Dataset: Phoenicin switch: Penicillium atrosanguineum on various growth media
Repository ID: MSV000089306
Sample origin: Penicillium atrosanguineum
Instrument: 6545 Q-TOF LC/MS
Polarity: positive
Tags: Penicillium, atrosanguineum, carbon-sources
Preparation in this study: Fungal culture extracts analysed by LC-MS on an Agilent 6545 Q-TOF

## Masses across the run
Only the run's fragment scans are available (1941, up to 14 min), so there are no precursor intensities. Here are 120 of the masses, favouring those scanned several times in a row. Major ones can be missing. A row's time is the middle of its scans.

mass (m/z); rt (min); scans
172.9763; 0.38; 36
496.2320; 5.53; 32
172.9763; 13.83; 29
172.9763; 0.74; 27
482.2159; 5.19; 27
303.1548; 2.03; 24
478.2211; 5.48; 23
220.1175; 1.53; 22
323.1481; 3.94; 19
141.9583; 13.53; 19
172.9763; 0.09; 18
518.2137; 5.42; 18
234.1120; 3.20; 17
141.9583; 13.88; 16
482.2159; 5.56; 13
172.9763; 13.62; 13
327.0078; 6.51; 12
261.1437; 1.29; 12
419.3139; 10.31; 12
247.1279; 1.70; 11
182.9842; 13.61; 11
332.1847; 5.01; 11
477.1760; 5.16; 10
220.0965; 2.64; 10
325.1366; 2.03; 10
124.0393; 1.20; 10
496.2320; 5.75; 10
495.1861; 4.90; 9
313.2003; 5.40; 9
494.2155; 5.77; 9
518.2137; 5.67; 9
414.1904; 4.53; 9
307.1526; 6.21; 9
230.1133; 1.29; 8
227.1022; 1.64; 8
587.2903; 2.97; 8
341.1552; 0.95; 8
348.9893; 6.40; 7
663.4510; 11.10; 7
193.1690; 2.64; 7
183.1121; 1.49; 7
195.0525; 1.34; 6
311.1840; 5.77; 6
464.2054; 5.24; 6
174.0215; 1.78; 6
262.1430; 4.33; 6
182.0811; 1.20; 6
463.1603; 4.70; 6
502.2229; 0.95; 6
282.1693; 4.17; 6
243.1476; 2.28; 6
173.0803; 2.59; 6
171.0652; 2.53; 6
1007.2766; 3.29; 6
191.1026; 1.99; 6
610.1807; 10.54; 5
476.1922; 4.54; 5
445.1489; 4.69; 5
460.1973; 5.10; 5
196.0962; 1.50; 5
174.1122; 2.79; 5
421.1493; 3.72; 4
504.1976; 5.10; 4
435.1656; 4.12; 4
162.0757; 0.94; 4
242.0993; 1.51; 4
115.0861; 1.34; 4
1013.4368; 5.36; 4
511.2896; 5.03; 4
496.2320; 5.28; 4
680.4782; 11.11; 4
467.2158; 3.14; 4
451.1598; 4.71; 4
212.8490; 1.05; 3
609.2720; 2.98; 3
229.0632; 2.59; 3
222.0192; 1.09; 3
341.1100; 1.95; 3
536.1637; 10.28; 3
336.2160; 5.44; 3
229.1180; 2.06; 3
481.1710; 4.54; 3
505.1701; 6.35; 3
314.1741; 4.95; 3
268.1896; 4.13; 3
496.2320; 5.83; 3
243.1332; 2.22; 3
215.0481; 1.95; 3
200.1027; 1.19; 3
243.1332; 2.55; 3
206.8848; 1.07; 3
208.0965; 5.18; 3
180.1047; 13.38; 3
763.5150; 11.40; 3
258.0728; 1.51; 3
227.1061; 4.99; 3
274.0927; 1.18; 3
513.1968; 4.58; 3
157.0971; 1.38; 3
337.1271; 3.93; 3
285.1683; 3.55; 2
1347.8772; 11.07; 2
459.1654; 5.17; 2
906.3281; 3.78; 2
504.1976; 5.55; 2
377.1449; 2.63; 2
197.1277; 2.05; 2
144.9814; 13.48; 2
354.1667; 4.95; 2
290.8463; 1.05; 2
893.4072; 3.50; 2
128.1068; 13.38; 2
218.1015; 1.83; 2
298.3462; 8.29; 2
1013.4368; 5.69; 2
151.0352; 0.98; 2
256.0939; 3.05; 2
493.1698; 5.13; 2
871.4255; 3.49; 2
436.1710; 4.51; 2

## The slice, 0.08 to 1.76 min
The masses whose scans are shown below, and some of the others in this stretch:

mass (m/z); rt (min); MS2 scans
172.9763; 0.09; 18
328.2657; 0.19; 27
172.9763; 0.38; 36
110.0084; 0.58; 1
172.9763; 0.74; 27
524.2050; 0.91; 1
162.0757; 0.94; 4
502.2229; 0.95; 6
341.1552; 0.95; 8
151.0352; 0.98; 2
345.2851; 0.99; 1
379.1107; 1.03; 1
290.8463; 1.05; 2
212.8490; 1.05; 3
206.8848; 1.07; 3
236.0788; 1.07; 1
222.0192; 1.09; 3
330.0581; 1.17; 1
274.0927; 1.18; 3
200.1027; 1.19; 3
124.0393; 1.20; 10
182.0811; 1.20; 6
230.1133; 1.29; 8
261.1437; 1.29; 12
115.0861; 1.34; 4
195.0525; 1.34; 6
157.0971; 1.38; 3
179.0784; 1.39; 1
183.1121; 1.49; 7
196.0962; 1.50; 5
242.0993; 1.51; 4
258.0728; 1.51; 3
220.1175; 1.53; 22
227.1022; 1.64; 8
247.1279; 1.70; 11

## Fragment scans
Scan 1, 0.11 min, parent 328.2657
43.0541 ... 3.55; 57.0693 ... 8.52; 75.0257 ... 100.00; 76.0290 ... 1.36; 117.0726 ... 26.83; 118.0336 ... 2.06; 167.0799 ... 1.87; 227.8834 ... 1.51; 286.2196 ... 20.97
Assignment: Best formula C19H37NOS as [M+H]+; not identified further.
Peaks:
- m/z 57.0693 C4H9+
- m/z 75.0257 C3H7S+
- m/z 117.0726 C6H13S+
- m/z 286.2196 C16H32NOS+ (C3H6 lost)

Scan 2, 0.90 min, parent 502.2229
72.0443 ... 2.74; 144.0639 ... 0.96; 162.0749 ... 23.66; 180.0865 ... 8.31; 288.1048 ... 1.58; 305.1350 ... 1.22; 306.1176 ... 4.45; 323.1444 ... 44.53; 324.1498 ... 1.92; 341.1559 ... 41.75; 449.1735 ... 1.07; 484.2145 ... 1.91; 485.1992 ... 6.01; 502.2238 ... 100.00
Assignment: C18H36N3O13+; most likely C18H35N3O13 as [M+H]+. No structure assigned. Class: Organooxygen compounds.
Possible structures for C18H35N3O13 [M+H]+ (probability):
- 0.18 Chitintriose, NC(C=O)C(O)C(OC1OC(CO)C(OC2OC(CO)C(O)C(O)C2N)C(O)C1N)C(O)CO
- 0.14 Glucosaminide, NC1C(OC2C(CO)OC(OC3C(CO)OC(O)C(N)C3O)C(N)C2O)OC(CO)C(O)C1O
- 0.68 something else
Peaks:
- m/z 72.0443 C3H6NO+
- m/z 162.0749 C6H12NO4+
- m/z 180.0865 C6H14NO5+
- m/z 306.1176 C12H20NO8+ (C6H16N2O5 lost)
- m/z 323.1444 C12H23N2O8+ (C6H13NO5 lost)
- m/z 341.1559 C12H25N2O9+ (C6H11NO4 lost)
- m/z 484.2145 C18H34N3O12+ (H2O lost)
- m/z 485.1992 C18H33N2O13+ (NH3 lost)
- m/z 502.2238 C18H36N3O13+ precursor

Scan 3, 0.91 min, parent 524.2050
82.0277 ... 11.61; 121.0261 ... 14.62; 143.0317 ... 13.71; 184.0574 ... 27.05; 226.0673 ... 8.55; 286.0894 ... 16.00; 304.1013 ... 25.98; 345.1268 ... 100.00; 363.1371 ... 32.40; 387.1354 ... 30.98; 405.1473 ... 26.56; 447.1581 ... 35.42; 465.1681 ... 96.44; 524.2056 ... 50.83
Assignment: Appears at about the same time as scan 2, and together they fit one molecule, C18H35N3O13, as [M+H]+ there and [M+Na]+ here. The ion is then C18H35N3NaO13+.
Peaks:
- m/z 82.0277 C4H4NO+
- m/z 121.0261 C5H6NaO2+
- m/z 143.0317 C4H8NaO4+
- m/z 345.1268 C12H22N2NaO8+ (C6H13NO5 lost)
- m/z 387.1354 C14H24N2NaO9+ (C4H11NO4 lost)
- m/z 524.2056 C18H35N3NaO13+ precursor

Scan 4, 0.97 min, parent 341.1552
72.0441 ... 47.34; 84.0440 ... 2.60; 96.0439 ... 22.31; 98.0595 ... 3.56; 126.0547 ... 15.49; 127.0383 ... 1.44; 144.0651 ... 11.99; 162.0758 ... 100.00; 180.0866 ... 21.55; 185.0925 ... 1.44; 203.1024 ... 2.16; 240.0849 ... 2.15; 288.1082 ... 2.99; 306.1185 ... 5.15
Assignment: Ion formula C12H25N2O9+; adduct and structure open. Class: Organooxygen compounds.
Peaks:
- m/z 72.0441 C3H6NO+
- m/z 96.0439 C5H6NO+
- m/z 126.0547 C6H8NO2+
- m/z 144.0651 C6H10NO3+ (C6H15NO6 lost)
- m/z 162.0758 C6H12NO4+ (C6H13NO5 lost)
- m/z 180.0866 C6H14NO5+ (C6H11NO4 lost)
- m/z 306.1185 C12H20NO8+ (H2O + NH3 lost)

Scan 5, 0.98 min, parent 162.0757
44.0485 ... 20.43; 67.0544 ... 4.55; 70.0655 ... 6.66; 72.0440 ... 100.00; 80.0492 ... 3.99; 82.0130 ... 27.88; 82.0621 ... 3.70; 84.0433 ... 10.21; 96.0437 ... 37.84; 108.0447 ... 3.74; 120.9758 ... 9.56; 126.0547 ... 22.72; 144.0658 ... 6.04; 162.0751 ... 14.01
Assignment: Ion formula C6H12NO4+; adduct and structure open. Class: Organooxygen compounds. Possibly formed in the source.
Peaks:
- m/z 44.0485 C2H6N+ (C4H6O4 lost)
- m/z 67.0544 C5H7+ (CH5NO4 lost)
- m/z 70.0655 C4H8N+ (C2H4O4 lost)
- m/z 72.0440 C3H6NO+ (C3H6O3 lost)
- m/z 84.0433 C4H6NO+ (C2H6O3 lost)
- m/z 96.0437 C5H6NO+
- m/z 126.0547 C6H8NO2+ (2 H2O lost)
- m/z 144.0658 C6H10NO3+ (H2O lost)
- m/z 162.0751 C6H12NO4+ precursor

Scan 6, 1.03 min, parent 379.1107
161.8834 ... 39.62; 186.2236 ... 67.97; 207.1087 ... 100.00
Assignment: Tentative composition C12H24KN2O9+. Another ion of the same compound would help confirm this. Much of the strong signal is not assigned to this ion.

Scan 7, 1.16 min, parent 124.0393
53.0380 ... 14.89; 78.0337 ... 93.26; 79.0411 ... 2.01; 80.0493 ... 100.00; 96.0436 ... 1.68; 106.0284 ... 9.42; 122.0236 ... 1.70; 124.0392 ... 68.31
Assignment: Putatively nicotinic acid (C6H5NO2, [M+H]+): O=C(O)c1cccnc1 Could also be Isonicotinic acid (O=C(O)c1ccncc1).
Peaks:
- m/z 53.0380 C4H5+ (C2HNO2 lost)
- m/z 78.0337 C5H4N+ (CH2O2 lost)
- m/z 80.0493 C5H6N+ (CO2 lost)
- m/z 106.0284 C6H4NO+ (H2O lost)
- m/z 124.0392 C6H6NO2+ precursor

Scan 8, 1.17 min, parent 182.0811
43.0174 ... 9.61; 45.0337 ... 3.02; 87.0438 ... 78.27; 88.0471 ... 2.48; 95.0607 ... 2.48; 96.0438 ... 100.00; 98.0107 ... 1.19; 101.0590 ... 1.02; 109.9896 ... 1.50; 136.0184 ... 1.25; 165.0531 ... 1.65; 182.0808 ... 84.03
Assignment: C9H12NO3+; most likely C9H12NO3 as [M]+. No structure assigned.
Possible structures for C9H12NO3 [M]+ (probability):
- 0.20 O=C(O)CCC[n+]1cccc(O)c1 (in silico)
- 0.80 something else
Peaks:
- m/z 43.0174 C2H3O+ (C7H9NO2 lost)
- m/z 87.0438 C4H7O2+ (C5H5NO lost)
- m/z 96.0438 C5H6NO+ (C4H6O2 lost)
- m/z 182.0808 C9H12NO3+ precursor

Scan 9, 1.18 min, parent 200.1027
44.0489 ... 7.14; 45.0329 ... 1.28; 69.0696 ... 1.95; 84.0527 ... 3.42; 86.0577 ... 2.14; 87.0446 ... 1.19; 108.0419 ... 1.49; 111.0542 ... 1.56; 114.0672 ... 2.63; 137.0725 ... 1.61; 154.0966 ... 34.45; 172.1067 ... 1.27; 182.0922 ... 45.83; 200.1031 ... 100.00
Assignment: C8H14N3O3+; most likely C8H13N3O3 as [M+H]+. No structure assigned.
Possible structures for C8H13N3O3 [M+H]+ (probability):
- 0.20 4-(2-imino-3-methyl-5-oxoimidazolidin-1-yl)butanoic acid, CN1CC(=O)N(CCCC(=O)O)C1=N
- 0.03 CN1CC(=O)NC1=NCCCC(=O)O (in silico)
- 0.77 something else
Peaks:
- m/z 44.0489 C2H6N+ (C6H8N2O3 lost)
- m/z 69.0696 C5H9+ (C3H5N3O3 lost)
- m/z 154.0966 C7H12N3O+ (CH2O2 lost)
- m/z 182.0922 C8H12N3O2+ (H2O lost)
- m/z 200.1031 C8H14N3O3+ precursor

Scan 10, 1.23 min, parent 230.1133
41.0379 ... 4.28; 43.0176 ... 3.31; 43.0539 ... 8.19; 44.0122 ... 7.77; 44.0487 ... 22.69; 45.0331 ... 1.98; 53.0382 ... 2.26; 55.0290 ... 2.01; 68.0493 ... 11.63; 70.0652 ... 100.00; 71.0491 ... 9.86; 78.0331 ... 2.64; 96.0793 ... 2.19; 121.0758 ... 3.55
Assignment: C9H16N3O4+; most likely C9H15N3O4 as [M+H]+. No structure assigned.
Peaks:
- m/z 41.0379 C3H5+ (C6H11N3O4 lost)
- m/z 43.0539 C3H7+ (C6H9N3O4 lost)
- m/z 44.0122 CH2NO+ (C8H14N2O3 lost)
- m/z 44.0487 C2H6N+ (C7H10N2O4 lost)
- m/z 68.0493 C4H6N+ (C5H10N2O4 lost)
- m/z 70.0652 C4H8N+ (C5H8N2O4 lost)
- m/z 71.0491 C4H7O+ (C5H9N3O3 lost)

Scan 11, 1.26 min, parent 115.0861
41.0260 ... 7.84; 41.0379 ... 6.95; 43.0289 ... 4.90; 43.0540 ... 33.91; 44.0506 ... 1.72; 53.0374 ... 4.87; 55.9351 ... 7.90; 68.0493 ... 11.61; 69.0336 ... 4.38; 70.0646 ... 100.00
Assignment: Ion formula C5H11N2O+; adduct and structure open. Class: Carboxylic acids and derivatives.
Peaks:
- m/z 41.0379 C3H5+ (C2H6N2O lost)
- m/z 43.0540 C3H7+ (C2H4N2O lost)
- m/z 53.0374 C4H5+ (CH6N2O lost)
- m/z 68.0493 C4H6N+ (CH5NO lost)
- m/z 69.0336 C4H5O+ (CH6N2 lost)
- m/z 70.0646 C4H8N+ (CH3NO lost)

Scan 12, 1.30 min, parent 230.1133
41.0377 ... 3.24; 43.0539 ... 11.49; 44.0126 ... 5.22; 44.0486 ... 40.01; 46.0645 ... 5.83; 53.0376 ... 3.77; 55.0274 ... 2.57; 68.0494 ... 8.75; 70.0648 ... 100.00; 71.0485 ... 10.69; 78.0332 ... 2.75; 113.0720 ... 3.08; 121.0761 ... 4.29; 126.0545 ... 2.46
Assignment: C9H16N3O4+; most likely C9H15N3O4 as [M+H]+. No structure assigned. Class: Carboxylic acids and derivatives.
Peaks:
- m/z 43.0539 C3H7+ (C6H9N3O4 lost)
- m/z 44.0126 CH2NO+ (C8H14N2O3 lost)
- m/z 44.0486 C2H6N+ (C7H10N2O4 lost)
- m/z 46.0645 C2H8N+ (C7H8N2O4 lost)
- m/z 68.0494 C4H6N+ (C5H10N2O4 lost)
- m/z 70.0648 C4H8N+ (C5H8N2O4 lost)
- m/z 71.0485 C4H7O+ (C5H9N3O3 lost)
- m/z 121.0761 C7H9N2+ (C2H7NO4 lost)

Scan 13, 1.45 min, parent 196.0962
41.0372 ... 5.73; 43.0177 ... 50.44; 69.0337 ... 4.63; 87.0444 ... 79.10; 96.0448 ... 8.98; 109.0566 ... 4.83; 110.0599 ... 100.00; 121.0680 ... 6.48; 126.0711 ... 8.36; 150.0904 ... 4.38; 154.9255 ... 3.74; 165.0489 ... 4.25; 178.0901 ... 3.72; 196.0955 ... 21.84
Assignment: Ion formula C10H14NO3+; adduct and structure open.
Peaks:
- m/z 43.0177 C2H3O+ (C8H11NO2 lost)
- m/z 69.0337 C4H5O+ (C6H9NO2 lost)
- m/z 87.0444 C4H7O2+ (C6H7NO lost)
- m/z 96.0448 C5H6NO+ (C5H8O2 lost)
- m/z 110.0599 C6H8NO+ (C4H6O2 lost)
- m/z 150.0904 C9H12NO+ (CH2O2 lost)
- m/z 196.0955 C10H14NO3+ precursor

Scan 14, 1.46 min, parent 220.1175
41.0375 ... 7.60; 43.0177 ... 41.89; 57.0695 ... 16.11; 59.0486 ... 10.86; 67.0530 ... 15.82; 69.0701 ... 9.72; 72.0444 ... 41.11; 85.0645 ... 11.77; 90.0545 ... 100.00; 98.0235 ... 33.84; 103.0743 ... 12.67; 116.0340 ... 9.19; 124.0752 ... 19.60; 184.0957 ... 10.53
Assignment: [M+H]+ of pantothenic acid (C9H17NO5); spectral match. CC(C)(CO)C(O)C(=O)NCCC(=O)O. Belongs to Organooxygen compounds.
Peaks:
- m/z 41.0375 C3H5+ (C6H13NO5 lost)
- m/z 43.0177 C2H3O+ (C7H15NO4 lost)
- m/z 57.0695 C4H9+ (C5H9NO5 lost)
- m/z 59.0486 C3H7O+ (C6H11NO4 lost)
- m/z 67.0530 C5H7+ (C4H11NO5 lost)
- m/z 69.0701 C5H9+ (C4H9NO5 lost)
- m/z 72.0444 C3H6NO+ (C6H12O4 lost)
- m/z 85.0645 C5H9O+ (C4H9NO4 lost)
- m/z 90.0545 C3H8NO2+ (C6H10O3 lost)
- m/z 98.0235 C4H4NO2+
- m/z 103.0743 C5H11O2+ (C4H7NO3 lost)
- m/z 116.0340 C4H6NO3+ (C5H12O2 lost)
- m/z 124.0752 C7H10NO+
- m/z 184.0957 C9H14NO3+ (2 H2O lost)

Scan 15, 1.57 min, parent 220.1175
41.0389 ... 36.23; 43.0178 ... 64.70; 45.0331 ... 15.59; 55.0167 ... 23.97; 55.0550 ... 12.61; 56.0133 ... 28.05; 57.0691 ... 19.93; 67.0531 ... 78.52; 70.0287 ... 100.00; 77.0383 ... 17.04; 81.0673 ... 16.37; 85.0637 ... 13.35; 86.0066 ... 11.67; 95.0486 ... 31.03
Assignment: Level 3: C9H17NO5 | [M+H]+ | pantothenic acid or isomer | CC(C)(CO)C(O)C(=O)NCCC(=O)O. Compound class: Organic oxygen compounds / Organooxygen compounds.
Peaks:
- m/z 41.0389 C3H5+ (C6H13NO5 lost)
- m/z 43.0178 C2H3O+ (C7H15NO4 lost)
- m/z 45.0331 C2H5O+ (C7H13NO4 lost)
- m/z 55.0167 C3H3O+ (C6H15NO4 lost)
- m/z 55.0550 C4H7+ (C5H11NO5 lost)
- m/z 56.0133 C2H2NO+ (C7H16O4 lost)
- m/z 57.0691 C4H9+ (C5H9NO5 lost)
- m/z 67.0531 C5H7+ (C4H11NO5 lost)
- m/z 70.0287 C3H4NO+ (C6H14O4 lost)
- m/z 95.0486 C6H7O+

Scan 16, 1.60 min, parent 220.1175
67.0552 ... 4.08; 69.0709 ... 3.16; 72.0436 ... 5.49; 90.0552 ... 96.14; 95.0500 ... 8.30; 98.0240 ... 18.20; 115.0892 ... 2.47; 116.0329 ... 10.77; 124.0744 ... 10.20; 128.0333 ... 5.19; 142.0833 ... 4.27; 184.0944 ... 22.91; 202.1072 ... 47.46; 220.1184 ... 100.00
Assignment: pantothenic acid, C9H17NO5, [M+H]+, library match (level 2). SMILES CC(C)(CO)C(O)C(=O)NCCC(=O)O. (Organic oxygen compounds / Organooxygen compounds).
Peaks:
- m/z 72.0436 C3H6NO+ (C6H12O4 lost)
- m/z 90.0552 C3H8NO2+ (C6H10O3 lost)
- m/z 95.0500 C6H7O+
- m/z 98.0240 C4H4NO2+
- m/z 202.1072 C9H16NO4+ (H2O lost)
- m/z 220.1184 C9H18NO5+ precursor

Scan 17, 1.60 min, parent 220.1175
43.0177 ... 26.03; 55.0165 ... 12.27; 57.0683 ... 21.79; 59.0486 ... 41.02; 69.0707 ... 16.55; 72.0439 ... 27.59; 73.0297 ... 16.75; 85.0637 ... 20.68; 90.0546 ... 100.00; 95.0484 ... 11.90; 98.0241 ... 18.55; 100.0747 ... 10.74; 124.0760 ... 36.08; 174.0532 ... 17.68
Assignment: Formula C9H17NO5, ion [M+H]+. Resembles pantothenic acid (CC(C)(CO)C(O)C(=O)NCCC(=O)O) but not peak for peak; possibly an isomer. Belongs to Organic oxygen compounds > Organooxygen compounds.
Peaks:
- m/z 43.0177 C2H3O+ (C7H15NO4 lost)
- m/z 59.0486 C3H7O+ (C6H11NO4 lost)
- m/z 69.0707 C5H9+ (C4H9NO5 lost)
- m/z 72.0439 C3H6NO+ (C6H12O4 lost)
- m/z 85.0637 C5H9O+ (C4H9NO4 lost)
- m/z 90.0546 C3H8NO2+ (C6H10O3 lost)
- m/z 95.0484 C6H7O+
- m/z 98.0241 C4H4NO2+
- m/z 124.0760 C7H10NO+

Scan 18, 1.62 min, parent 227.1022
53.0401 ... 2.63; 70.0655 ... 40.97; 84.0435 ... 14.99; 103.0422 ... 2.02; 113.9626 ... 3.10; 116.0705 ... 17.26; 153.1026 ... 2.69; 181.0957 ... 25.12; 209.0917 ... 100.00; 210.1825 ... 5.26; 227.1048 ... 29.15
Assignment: C10H15N2O4+; most likely C10H14N2O4 as [M+H]+. No structure assigned. Class: Carboxylic acids and derivatives.
Possible structures for C10H14N2O4 [M+H]+ (probability):
- 0.50 PyroGlu-Pro, O=C1CCC(C(=O)N2CCCC2C(=O)O)N1
- 0.05 CC1=NC(C(=O)N2CCCC2C(=O)O)CO1
- 0.03 Cyclo(Pro-Glu), O=C(O)CCC1NC(=O)C2CCCN2C1=O
- 0.42 something else
Peaks:
- m/z 70.0655 C4H8N+ (C6H7NO4 lost)
- m/z 84.0435 C4H6NO+ (C6H9NO3 lost)
- m/z 116.0705 C5H10NO2+ (C5H5NO2 lost)
- m/z 181.0957 C9H13N2O2+ (CH2O2 lost)
- m/z 209.0917 C10H13N2O3+ (H2O lost)
- m/z 227.1048 C10H15N2O4+ precursor

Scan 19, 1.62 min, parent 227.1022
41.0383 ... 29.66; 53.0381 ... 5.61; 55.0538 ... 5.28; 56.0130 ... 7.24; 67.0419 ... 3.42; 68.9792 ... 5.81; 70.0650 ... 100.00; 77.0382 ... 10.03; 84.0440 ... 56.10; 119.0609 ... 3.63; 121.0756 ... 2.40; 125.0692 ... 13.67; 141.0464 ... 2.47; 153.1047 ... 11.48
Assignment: C10H15N2O4+; most likely C10H14N2O4 as [M+H]+. No structure assigned. Class: Carboxylic acids and derivatives.
Possible structures for C10H14N2O4 [M+H]+ (probability):
- 0.42 Cyclo(Pro-Glu), O=C(O)CCC1NC(=O)C2CCCN2C1=O
- 0.58 something else
Peaks:
- m/z 41.0383 C3H5+ (C7H10N2O4 lost)
- m/z 53.0381 C4H5+ (C6H10N2O4 lost)
- m/z 55.0538 C4H7+ (C6H8N2O4 lost)
- m/z 56.0130 C2H2NO+ (C8H13NO3 lost)
- m/z 70.0650 C4H8N+ (C6H7NO4 lost)
- m/z 77.0382 C6H5+ (C4H10N2O4 lost)
- m/z 84.0440 C4H6NO+ (C6H9NO3 lost)

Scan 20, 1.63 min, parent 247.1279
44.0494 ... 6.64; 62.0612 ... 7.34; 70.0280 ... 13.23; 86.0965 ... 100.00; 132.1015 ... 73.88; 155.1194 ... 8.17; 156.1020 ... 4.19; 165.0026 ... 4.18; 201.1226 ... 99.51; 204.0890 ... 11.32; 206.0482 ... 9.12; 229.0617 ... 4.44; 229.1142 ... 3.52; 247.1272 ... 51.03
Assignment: C10H19N2O5+; most likely C10H18N2O5 as [M+H]+. No structure assigned.
Possible structures for C10H18N2O5 [M+H]+ (probability):
- 0.43 beta-Aspartylleucine, CC(C)CC(NC(=O)CC(N)C(=O)O)C(=O)O
- 0.03 Asp-Ile, CCC(C)C(NC(=O)C(N)CC(=O)O)C(=O)O
- 0.54 something else
Peaks:
- m/z 44.0494 C2H6N+
- m/z 70.0280 C3H4NO+ (C7H15NO4 lost)
- m/z 86.0965 C5H12N+ (C5H7NO5 lost)
- m/z 132.1015 C6H14NO2+ (C4H5NO3 lost)
- m/z 156.1020 C8H14NO2+ (C2H5NO3 lost)
- m/z 201.1226 C9H17N2O3+ (CH2O2 lost)
- m/z 247.1272 C10H19N2O5+ precursor

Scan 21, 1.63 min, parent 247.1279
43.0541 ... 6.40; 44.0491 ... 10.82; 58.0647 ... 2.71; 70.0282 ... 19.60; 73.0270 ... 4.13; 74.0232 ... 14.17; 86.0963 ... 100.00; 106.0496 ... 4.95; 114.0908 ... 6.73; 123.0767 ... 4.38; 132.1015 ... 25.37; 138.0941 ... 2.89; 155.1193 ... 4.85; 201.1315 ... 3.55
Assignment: C10H19N2O5+; most likely C10H18N2O5 as [M+H]+. No structure assigned.
Possible structures for C10H18N2O5 [M+H]+ (probability):
- 0.50 beta-Aspartylleucine, CC(C)CC(NC(=O)CC(N)C(=O)O)C(=O)O
- 0.50 something else
Peaks:
- m/z 43.0541 C3H7+
- m/z 44.0491 C2H6N+
- m/z 70.0282 C3H4NO+ (C7H15NO4 lost)
- m/z 74.0232 C2H4NO2+ (C8H15NO3 lost)
- m/z 86.0963 C5H12N+ (C5H7NO5 lost)
- m/z 106.0496 C3H8NO3+ (C7H11NO2 lost)
- m/z 114.0908 C6H12NO+ (C4H7NO4 lost)
- m/z 123.0767 C3H11N2O3+ (C7H8O2 lost)
- m/z 132.1015 C6H14NO2+ (C4H5NO3 lost)

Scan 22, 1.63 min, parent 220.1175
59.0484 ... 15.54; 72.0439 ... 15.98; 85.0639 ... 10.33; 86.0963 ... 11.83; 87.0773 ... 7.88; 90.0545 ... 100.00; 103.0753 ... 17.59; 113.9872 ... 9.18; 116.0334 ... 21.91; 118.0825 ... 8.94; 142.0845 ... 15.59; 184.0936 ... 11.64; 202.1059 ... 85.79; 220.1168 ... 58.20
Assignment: C9H17NO5, [M+H]+: pantothenic acid or an isomer (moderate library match). CC(C)(CO)C(O)C(=O)NCCC(=O)O.
Peaks:
- m/z 72.0439 C3H6NO+ (C6H12O4 lost)
- m/z 85.0639 C5H9O+ (C4H9NO4 lost)
- m/z 90.0545 C3H8NO2+ (C6H10O3 lost)
- m/z 103.0753 C5H11O2+ (C4H7NO3 lost)
- m/z 116.0334 C4H6NO3+ (C5H12O2 lost)
- m/z 202.1059 C9H16NO4+ (H2O lost)
- m/z 220.1168 C9H18NO5+ precursor

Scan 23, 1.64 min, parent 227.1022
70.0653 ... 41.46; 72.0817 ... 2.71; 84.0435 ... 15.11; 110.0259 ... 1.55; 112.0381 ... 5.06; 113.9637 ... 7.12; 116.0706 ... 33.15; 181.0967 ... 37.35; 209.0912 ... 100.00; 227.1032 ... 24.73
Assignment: C10H15N2O4+; most likely C10H14N2O4 as [M+H]+. No structure assigned.
Peaks:
- m/z 70.0653 C4H8N+ (C6H7NO4 lost)
- m/z 84.0435 C4H6NO+ (C6H9NO3 lost)
- m/z 112.0381 C5H6NO2+ (C5H9NO2 lost)
- m/z 116.0706 C5H10NO2+ (C5H5NO2 lost)
- m/z 181.0967 C9H13N2O2+ (CH2O2 lost)
- m/z 209.0912 C10H13N2O3+ (H2O lost)
- m/z 227.1032 C10H15N2O4+ precursor

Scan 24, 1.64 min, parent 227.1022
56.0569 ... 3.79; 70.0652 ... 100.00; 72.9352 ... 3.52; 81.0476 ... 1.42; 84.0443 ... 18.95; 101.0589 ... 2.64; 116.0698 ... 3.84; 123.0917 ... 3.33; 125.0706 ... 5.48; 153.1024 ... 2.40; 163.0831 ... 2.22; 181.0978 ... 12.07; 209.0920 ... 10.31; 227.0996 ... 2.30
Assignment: Tentatively Cyclo(Pro-Glu), O=C(O)CCC1NC(=O)C2CCCN2C1=O or a related isomer (C10H14N2O4, [M+H]+). Class: Carboxylic acids and derivatives.
Peaks:
- m/z 70.0652 C4H8N+ (C6H7NO4 lost)
- m/z 84.0443 C4H6NO+ (C6H9NO3 lost)
- m/z 125.0706 C6H9N2O+ (C4H6O3 lost)
- m/z 181.0978 C9H13N2O2+ (CH2O2 lost)
- m/z 209.0920 C10H13N2O3+ (H2O lost)
- m/z 227.0996 C10H15N2O4+ precursor

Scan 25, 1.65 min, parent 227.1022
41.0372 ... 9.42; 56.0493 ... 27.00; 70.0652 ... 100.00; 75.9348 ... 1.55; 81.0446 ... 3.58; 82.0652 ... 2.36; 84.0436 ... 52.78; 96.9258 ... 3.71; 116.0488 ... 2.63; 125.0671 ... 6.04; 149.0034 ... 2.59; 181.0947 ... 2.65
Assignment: C10H15N2O4+; most likely C10H14N2O4 as [M+H]+. No structure assigned. Class: Carboxylic acids and derivatives.
Possible structures for C10H14N2O4 [M+H]+ (probability):
- 0.42 Cyclo(Pro-Glu), O=C(O)CCC1NC(=O)C2CCCN2C1=O
- 0.58 something else
Peaks:
- m/z 56.0493 C3H6N+ (C7H9NO4 lost)
- m/z 70.0652 C4H8N+ (C6H7NO4 lost)
- m/z 84.0436 C4H6NO+ (C6H9NO3 lost)

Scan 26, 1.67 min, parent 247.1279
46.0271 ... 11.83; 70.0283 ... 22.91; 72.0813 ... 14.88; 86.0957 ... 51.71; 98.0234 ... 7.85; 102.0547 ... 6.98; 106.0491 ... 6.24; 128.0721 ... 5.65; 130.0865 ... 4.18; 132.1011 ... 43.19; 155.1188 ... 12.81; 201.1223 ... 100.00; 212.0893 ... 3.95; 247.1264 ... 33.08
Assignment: C10H19N2O5+; most likely C10H18N2O5 as [M+H]+. No structure assigned.
Possible structures for C10H18N2O5 [M+H]+ (probability):
- 0.43 beta-Aspartylleucine, CC(C)CC(NC(=O)CC(N)C(=O)O)C(=O)O
- 0.03 Asp-Ile, CCC(C)C(NC(=O)C(N)CC(=O)O)C(=O)O
- 0.54 something else
Peaks:
- m/z 70.0283 C3H4NO+ (C7H15NO4 lost)
- m/z 72.0813 C4H10N+ (C6H9NO5 lost)
- m/z 86.0957 C5H12N+ (C5H7NO5 lost)
- m/z 98.0234 C4H4NO2+ (C6H15NO3 lost)
- m/z 102.0547 C4H8NO2+ (C6H11NO3 lost)
- m/z 106.0491 C3H8NO3+ (C7H11NO2 lost)
- m/z 130.0865 C6H12NO2+ (C4H7NO3 lost)
- m/z 132.1011 C6H14NO2+ (C4H5NO3 lost)
- m/z 201.1223 C9H17N2O3+ (CH2O2 lost)
- m/z 247.1264 C10H19N2O5+ precursor

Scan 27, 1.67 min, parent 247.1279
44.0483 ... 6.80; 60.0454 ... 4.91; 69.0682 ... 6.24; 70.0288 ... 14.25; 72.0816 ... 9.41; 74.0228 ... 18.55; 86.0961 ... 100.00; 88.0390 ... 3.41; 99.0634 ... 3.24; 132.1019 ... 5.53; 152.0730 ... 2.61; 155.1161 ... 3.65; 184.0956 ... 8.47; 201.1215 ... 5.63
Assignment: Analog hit: gamma-Glutamyl-2-aminobutyric acid | CCC(NC(=O)CCC(N)C(=O)O)C(=O)O | [M+H]+ | delta +14.0157 | +CH2. Likely C10H18N2O5, observed as [M+H]+. The formula is firmer than the structure.
Peaks:
- m/z 70.0288 C3H4NO+ (C7H15NO4 lost)
- m/z 72.0816 C4H10N+ (C6H9NO5 lost)
- m/z 74.0228 C2H4NO2+ (C8H15NO3 lost)
- m/z 86.0961 C5H12N+ (C5H7NO5 lost)
- m/z 88.0390 C3H6NO2+ (C7H13NO3 lost)
- m/z 132.1019 C6H14NO2+ (C4H5NO3 lost)

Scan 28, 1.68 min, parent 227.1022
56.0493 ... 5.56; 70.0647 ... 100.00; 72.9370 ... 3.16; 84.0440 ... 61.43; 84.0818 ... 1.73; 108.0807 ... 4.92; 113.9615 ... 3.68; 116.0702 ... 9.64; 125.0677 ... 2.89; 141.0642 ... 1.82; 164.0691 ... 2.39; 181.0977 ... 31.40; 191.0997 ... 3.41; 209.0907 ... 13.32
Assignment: Neutral formula C10H14N2O4 ([M+H]+); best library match PyroGlu-Pro, SMILES O=C1CCC(C(=O)N2CCCC2C(=O)O)N1. (Organic acids and derivatives > Carboxylic acids and derivatives).
Peaks:
- m/z 56.0493 C3H6N+ (C7H9NO4 lost)
- m/z 70.0647 C4H8N+ pyrrolinium (proline/pyrrolidine immonium)
- m/z 84.0440 C4H6NO+ (C6H9NO3 lost)
- m/z 116.0702 C5H10NO2+ (C5H5NO2 lost)
- m/z 181.0977 C9H13N2O2+ (CH2O2 lost)
- m/z 209.0907 C10H13N2O3+ (H2O lost)

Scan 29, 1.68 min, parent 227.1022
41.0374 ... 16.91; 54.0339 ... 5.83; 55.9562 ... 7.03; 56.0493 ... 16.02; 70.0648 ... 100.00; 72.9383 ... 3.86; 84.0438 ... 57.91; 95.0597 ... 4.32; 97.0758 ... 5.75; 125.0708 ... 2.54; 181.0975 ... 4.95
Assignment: C10H15N2O4+; most likely C10H14N2O4 as [M+H]+. No structure assigned. Class: Carboxylic acids and derivatives.
Possible structures for C10H14N2O4 [M+H]+ (probability):
- 0.42 Cyclo(Pro-Glu), O=C(O)CCC1NC(=O)C2CCCN2C1=O
- 0.58 something else
Peaks:
- m/z 41.0374 C3H5+ (C7H10N2O4 lost)
- m/z 54.0339 C3H4N+ (C7H11NO4 lost)
- m/z 56.0493 C3H6N+ (C7H9NO4 lost)
- m/z 70.0648 C4H8N+ (C6H7NO4 lost)
- m/z 84.0438 C4H6NO+ (C6H9NO3 lost)
- m/z 95.0597 C5H7N2+ (C5H8O4 lost)
- m/z 97.0758 C5H9N2+ (C5H6O4 lost)
- m/z 181.0975 C9H13N2O2+ (CH2O2 lost)

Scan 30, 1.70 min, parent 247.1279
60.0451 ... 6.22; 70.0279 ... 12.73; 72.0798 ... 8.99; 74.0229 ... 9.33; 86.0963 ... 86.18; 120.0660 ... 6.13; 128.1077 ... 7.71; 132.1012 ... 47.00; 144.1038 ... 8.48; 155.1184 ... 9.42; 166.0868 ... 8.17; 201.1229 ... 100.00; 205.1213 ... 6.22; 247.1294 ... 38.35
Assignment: C10H19N2O5+; most likely C10H18N2O5 as [M+H]+. No structure assigned.
Possible structures for C10H18N2O5 [M+H]+ (probability):
- 0.43 beta-Aspartylleucine, CC(C)CC(NC(=O)CC(N)C(=O)O)C(=O)O
- 0.03 Asp-Ile, CCC(C)C(NC(=O)C(N)CC(=O)O)C(=O)O
- 0.54 something else
Peaks:
- m/z 60.0451 C2H6NO+ (C8H13NO4 lost)
- m/z 70.0279 C3H4NO+ (C7H15NO4 lost)
- m/z 72.0798 C4H10N+ (C6H9NO5 lost)
- m/z 74.0229 C2H4NO2+ (C8H15NO3 lost)
- m/z 86.0963 C5H12N+ (C5H7NO5 lost)
- m/z 120.0660 C4H10NO3+ (C6H9NO2 lost)
- m/z 128.1077 C7H14NO+ (C3H5NO4 lost)
- m/z 132.1012 C6H14NO2+ (C4H5NO3 lost)
- m/z 155.1184 C8H15N2O+ (C2H4O4 lost)
- m/z 166.0868 C9H12NO2+
- m/z 201.1229 C9H17N2O3+ (CH2O2 lost)
- m/z 247.1294 C10H19N2O5+ precursor

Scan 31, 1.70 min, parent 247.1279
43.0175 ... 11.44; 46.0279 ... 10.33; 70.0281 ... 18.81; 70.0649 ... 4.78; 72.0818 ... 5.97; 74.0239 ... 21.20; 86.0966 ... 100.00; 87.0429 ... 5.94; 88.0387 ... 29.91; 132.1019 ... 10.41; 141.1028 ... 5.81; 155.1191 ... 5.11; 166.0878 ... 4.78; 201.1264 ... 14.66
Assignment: C10H19N2O5+; most likely C10H18N2O5 as [M+H]+. No structure assigned.
Possible structures for C10H18N2O5 [M+H]+ (probability):
- 0.43 beta-Aspartylleucine, CC(C)CC(NC(=O)CC(N)C(=O)O)C(=O)O
- 0.03 Asp-Ile, CCC(C)C(NC(=O)C(N)CC(=O)O)C(=O)O
- 0.54 something else
Peaks:
- m/z 43.0175 C2H3O+
- m/z 46.0279 CH4NO+
- m/z 70.0281 C3H4NO+ (C7H15NO4 lost)
- m/z 70.0649 C4H8N+ (C6H11NO5 lost)
- m/z 74.0239 C2H4NO2+ (C8H15NO3 lost)
- m/z 86.0966 C5H12N+ (C5H7NO5 lost)
- m/z 87.0429 C4H7O2+ (C6H12N2O3 lost)
- m/z 88.0387 C3H6NO2+ (C7H13NO3 lost)
- m/z 132.1019 C6H14NO2+ (C4H5NO3 lost)
- m/z 141.1028 C7H13N2O+ (C3H6O4 lost)

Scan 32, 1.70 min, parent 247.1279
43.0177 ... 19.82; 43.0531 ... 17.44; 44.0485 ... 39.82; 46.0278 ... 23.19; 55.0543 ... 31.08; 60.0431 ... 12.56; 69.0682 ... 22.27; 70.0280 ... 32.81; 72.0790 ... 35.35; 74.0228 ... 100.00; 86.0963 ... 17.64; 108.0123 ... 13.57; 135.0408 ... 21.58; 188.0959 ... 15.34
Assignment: C10H19N2O5+; most likely C10H18N2O5 as [M+H]+. No structure assigned. Class: Carboxylic acids and derivatives.
Possible structures for C10H18N2O5 [M+H]+ (probability):
- 0.38 beta-Aspartylleucine, CC(C)CC(NC(=O)CC(N)C(=O)O)C(=O)O
- 0.04 Leu-Asp, CC(C)CC(N)C(=O)NC(CC(=O)O)C(=O)O
- 0.58 something else
Peaks:
- m/z 43.0177 C2H3O+
- m/z 43.0531 C3H7+
- m/z 44.0485 C2H6N+
- m/z 46.0278 CH4NO+
- m/z 55.0543 C4H7+ (C6H12N2O5 lost)
- m/z 70.0280 C3H4NO+ (C7H15NO4 lost)
- m/z 74.0228 C2H4NO2+ (C8H15NO3 lost)
- m/z 86.0963 C5H12N+ (C5H7NO5 lost)
- m/z 135.0408 C3H7N2O4+ (C7H12O lost)

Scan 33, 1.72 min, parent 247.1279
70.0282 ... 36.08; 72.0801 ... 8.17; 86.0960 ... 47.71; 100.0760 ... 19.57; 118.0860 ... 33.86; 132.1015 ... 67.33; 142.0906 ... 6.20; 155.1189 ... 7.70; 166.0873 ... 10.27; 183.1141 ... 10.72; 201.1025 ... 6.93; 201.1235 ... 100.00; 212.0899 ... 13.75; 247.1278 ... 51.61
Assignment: C10H19N2O5+; most likely C10H18N2O5 as [M+H]+. No structure assigned.
Possible structures for C10H18N2O5 [M+H]+ (probability):
- 0.43 beta-Aspartylleucine, CC(C)CC(NC(=O)CC(N)C(=O)O)C(=O)O
- 0.03 Asp-Ile, CCC(C)C(NC(=O)C(N)CC(=O)O)C(=O)O
- 0.54 something else
Peaks:
- m/z 70.0282 C3H4NO+ (C7H15NO4 lost)
- m/z 72.0801 C4H10N+ (C6H9NO5 lost)
- m/z 86.0960 C5H12N+ (C5H7NO5 lost)
- m/z 100.0760 C5H10NO+ (C5H9NO4 lost)
- m/z 118.0860 C5H12NO2+ (C5H7NO3 lost)
- m/z 132.1015 C6H14NO2+ (C4H5NO3 lost)
- m/z 201.1235 C9H17N2O3+ (CH2O2 lost)
- m/z 247.1278 C10H19N2O5+ precursor

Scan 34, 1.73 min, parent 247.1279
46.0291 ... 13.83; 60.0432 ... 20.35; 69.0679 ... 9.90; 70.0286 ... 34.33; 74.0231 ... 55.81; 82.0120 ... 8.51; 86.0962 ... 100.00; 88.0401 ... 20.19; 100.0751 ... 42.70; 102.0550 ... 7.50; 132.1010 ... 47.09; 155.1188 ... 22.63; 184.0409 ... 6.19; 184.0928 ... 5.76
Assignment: C10H19N2O5+; most likely C10H18N2O5 as [M+H]+. No structure assigned.
Possible structures for C10H18N2O5 [M+H]+ (probability):
- 0.50 beta-Aspartylleucine, CC(C)CC(NC(=O)CC(N)C(=O)O)C(=O)O
- 0.50 something else
Peaks:
- m/z 46.0291 CH4NO+
- m/z 60.0432 C2H6NO+ (C8H13NO4 lost)
- m/z 70.0286 C3H4NO+ (C7H15NO4 lost)
- m/z 74.0231 C2H4NO2+ (C8H15NO3 lost)
- m/z 86.0962 C5H12N+ (C5H7NO5 lost)
- m/z 88.0401 C3H6NO2+ (C7H13NO3 lost)
- m/z 100.0751 C5H10NO+ (C5H9NO4 lost)
- m/z 102.0550 C4H8NO2+ (C6H11NO3 lost)
- m/z 132.1010 C6H14NO2+ (C4H5NO3 lost)

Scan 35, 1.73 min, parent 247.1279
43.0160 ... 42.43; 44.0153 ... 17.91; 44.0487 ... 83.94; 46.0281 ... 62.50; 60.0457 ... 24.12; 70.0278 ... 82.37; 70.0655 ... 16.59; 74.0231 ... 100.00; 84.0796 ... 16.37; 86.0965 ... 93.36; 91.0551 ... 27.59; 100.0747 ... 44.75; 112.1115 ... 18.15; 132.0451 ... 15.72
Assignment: C10H19N2O5+; most likely C10H18N2O5 as [M+H]+. No structure assigned. Class: Carboxylic acids and derivatives.
Possible structures for C10H18N2O5 [M+H]+ (probability):
- 0.38 beta-Aspartylleucine, CC(C)CC(NC(=O)CC(N)C(=O)O)C(=O)O
- 0.04 Leu-Asp, CC(C)CC(N)C(=O)NC(CC(=O)O)C(=O)O
- 0.58 something else
Peaks:
- m/z 44.0487 C2H6N+
- m/z 46.0281 CH4NO+
- m/z 70.0278 C3H4NO+ (C7H15NO4 lost)
- m/z 70.0655 C4H8N+ (C6H11NO5 lost)
- m/z 74.0231 C2H4NO2+ (C8H15NO3 lost)
- m/z 84.0796 C5H10N+ (C5H9NO5 lost)
- m/z 86.0965 C5H12N+ (C5H7NO5 lost)
- m/z 91.0551 C7H7+
- m/z 100.0747 C5H10NO+ (C5H9NO4 lost)
- m/z 112.1115 C7H14N+ (C3H5NO5 lost)
- m/z 132.0451 C8H6NO+

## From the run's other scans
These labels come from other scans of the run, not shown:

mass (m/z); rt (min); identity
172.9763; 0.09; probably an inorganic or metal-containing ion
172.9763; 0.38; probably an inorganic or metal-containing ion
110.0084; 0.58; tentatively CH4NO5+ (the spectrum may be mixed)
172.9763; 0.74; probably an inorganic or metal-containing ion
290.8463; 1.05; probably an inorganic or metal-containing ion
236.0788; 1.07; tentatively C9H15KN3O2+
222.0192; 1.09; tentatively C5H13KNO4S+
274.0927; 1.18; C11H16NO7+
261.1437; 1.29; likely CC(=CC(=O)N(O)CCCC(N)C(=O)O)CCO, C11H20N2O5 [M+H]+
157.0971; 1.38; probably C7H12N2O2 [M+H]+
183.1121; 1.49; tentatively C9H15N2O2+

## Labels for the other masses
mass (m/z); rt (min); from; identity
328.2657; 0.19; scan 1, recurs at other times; probably C19H37NOS [M+H]+ (perhaps background, or a peak's tail)
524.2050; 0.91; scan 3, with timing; probably [M+Na]+ of the molecule that gives 502.2229 (C18H35N3O13)
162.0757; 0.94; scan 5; C6H12NO4+
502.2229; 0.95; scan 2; probably C18H35N3O13 [M+H]+
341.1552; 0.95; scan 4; C12H25N2O9+
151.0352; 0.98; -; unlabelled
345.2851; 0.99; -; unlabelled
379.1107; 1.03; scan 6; tentatively C12H24KN2O9+ (the spectrum may be mixed)
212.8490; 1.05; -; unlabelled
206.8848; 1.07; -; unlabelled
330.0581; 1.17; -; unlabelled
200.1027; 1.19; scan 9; probably C8H13N3O3 [M+H]+
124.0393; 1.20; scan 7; putatively nicotinic acid or an isomer, C6H5NO2 [M+H]+
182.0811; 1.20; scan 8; probably C9H12NO3 [M]+
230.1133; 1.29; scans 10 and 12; probably C9H15N3O4 [M+H]+
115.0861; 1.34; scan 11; C5H11N2O+
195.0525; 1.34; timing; probably [M+K]+ of the molecule that gives 157.0971 (C7H12N2O2)
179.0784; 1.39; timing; probably [M+Na]+ of the molecule that gives 157.0971 (C7H12N2O2)
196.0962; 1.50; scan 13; C10H14NO3+
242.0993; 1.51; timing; probably [M+Na]+ of the molecule that gives 220.1175 (putatively pantothenic acid)
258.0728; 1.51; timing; probably [M+K]+ of the molecule that gives 220.1175 (putatively pantothenic acid)
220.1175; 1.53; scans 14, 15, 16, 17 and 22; putatively pantothenic acid, C9H17NO5 [M+H]+
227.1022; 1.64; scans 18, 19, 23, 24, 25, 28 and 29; putatively PyroGlu-Pro, C10H14N2O4 [M+H]+
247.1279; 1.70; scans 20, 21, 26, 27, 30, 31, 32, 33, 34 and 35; probably C10H18N2O5 [M+H]+

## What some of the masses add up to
- At 0.95 min, 2 masses probably come from one molecule, C18H35N3O13: 502.2229 [M+H]+ and 524.2050 [M+Na]+.
- At 1.38 min, 3 masses probably come from one molecule, C7H12N2O2: 157.0971 [M+H]+, 179.0784 [M+Na]+ and 195.0525 [M+K]+.
- At 1.53 min, 3 masses probably come from one molecule, putatively pantothenic acid (C9H17NO5): 220.1175 [M+H]+, 242.0993 [M+Na]+ and 258.0728 [M+K]+.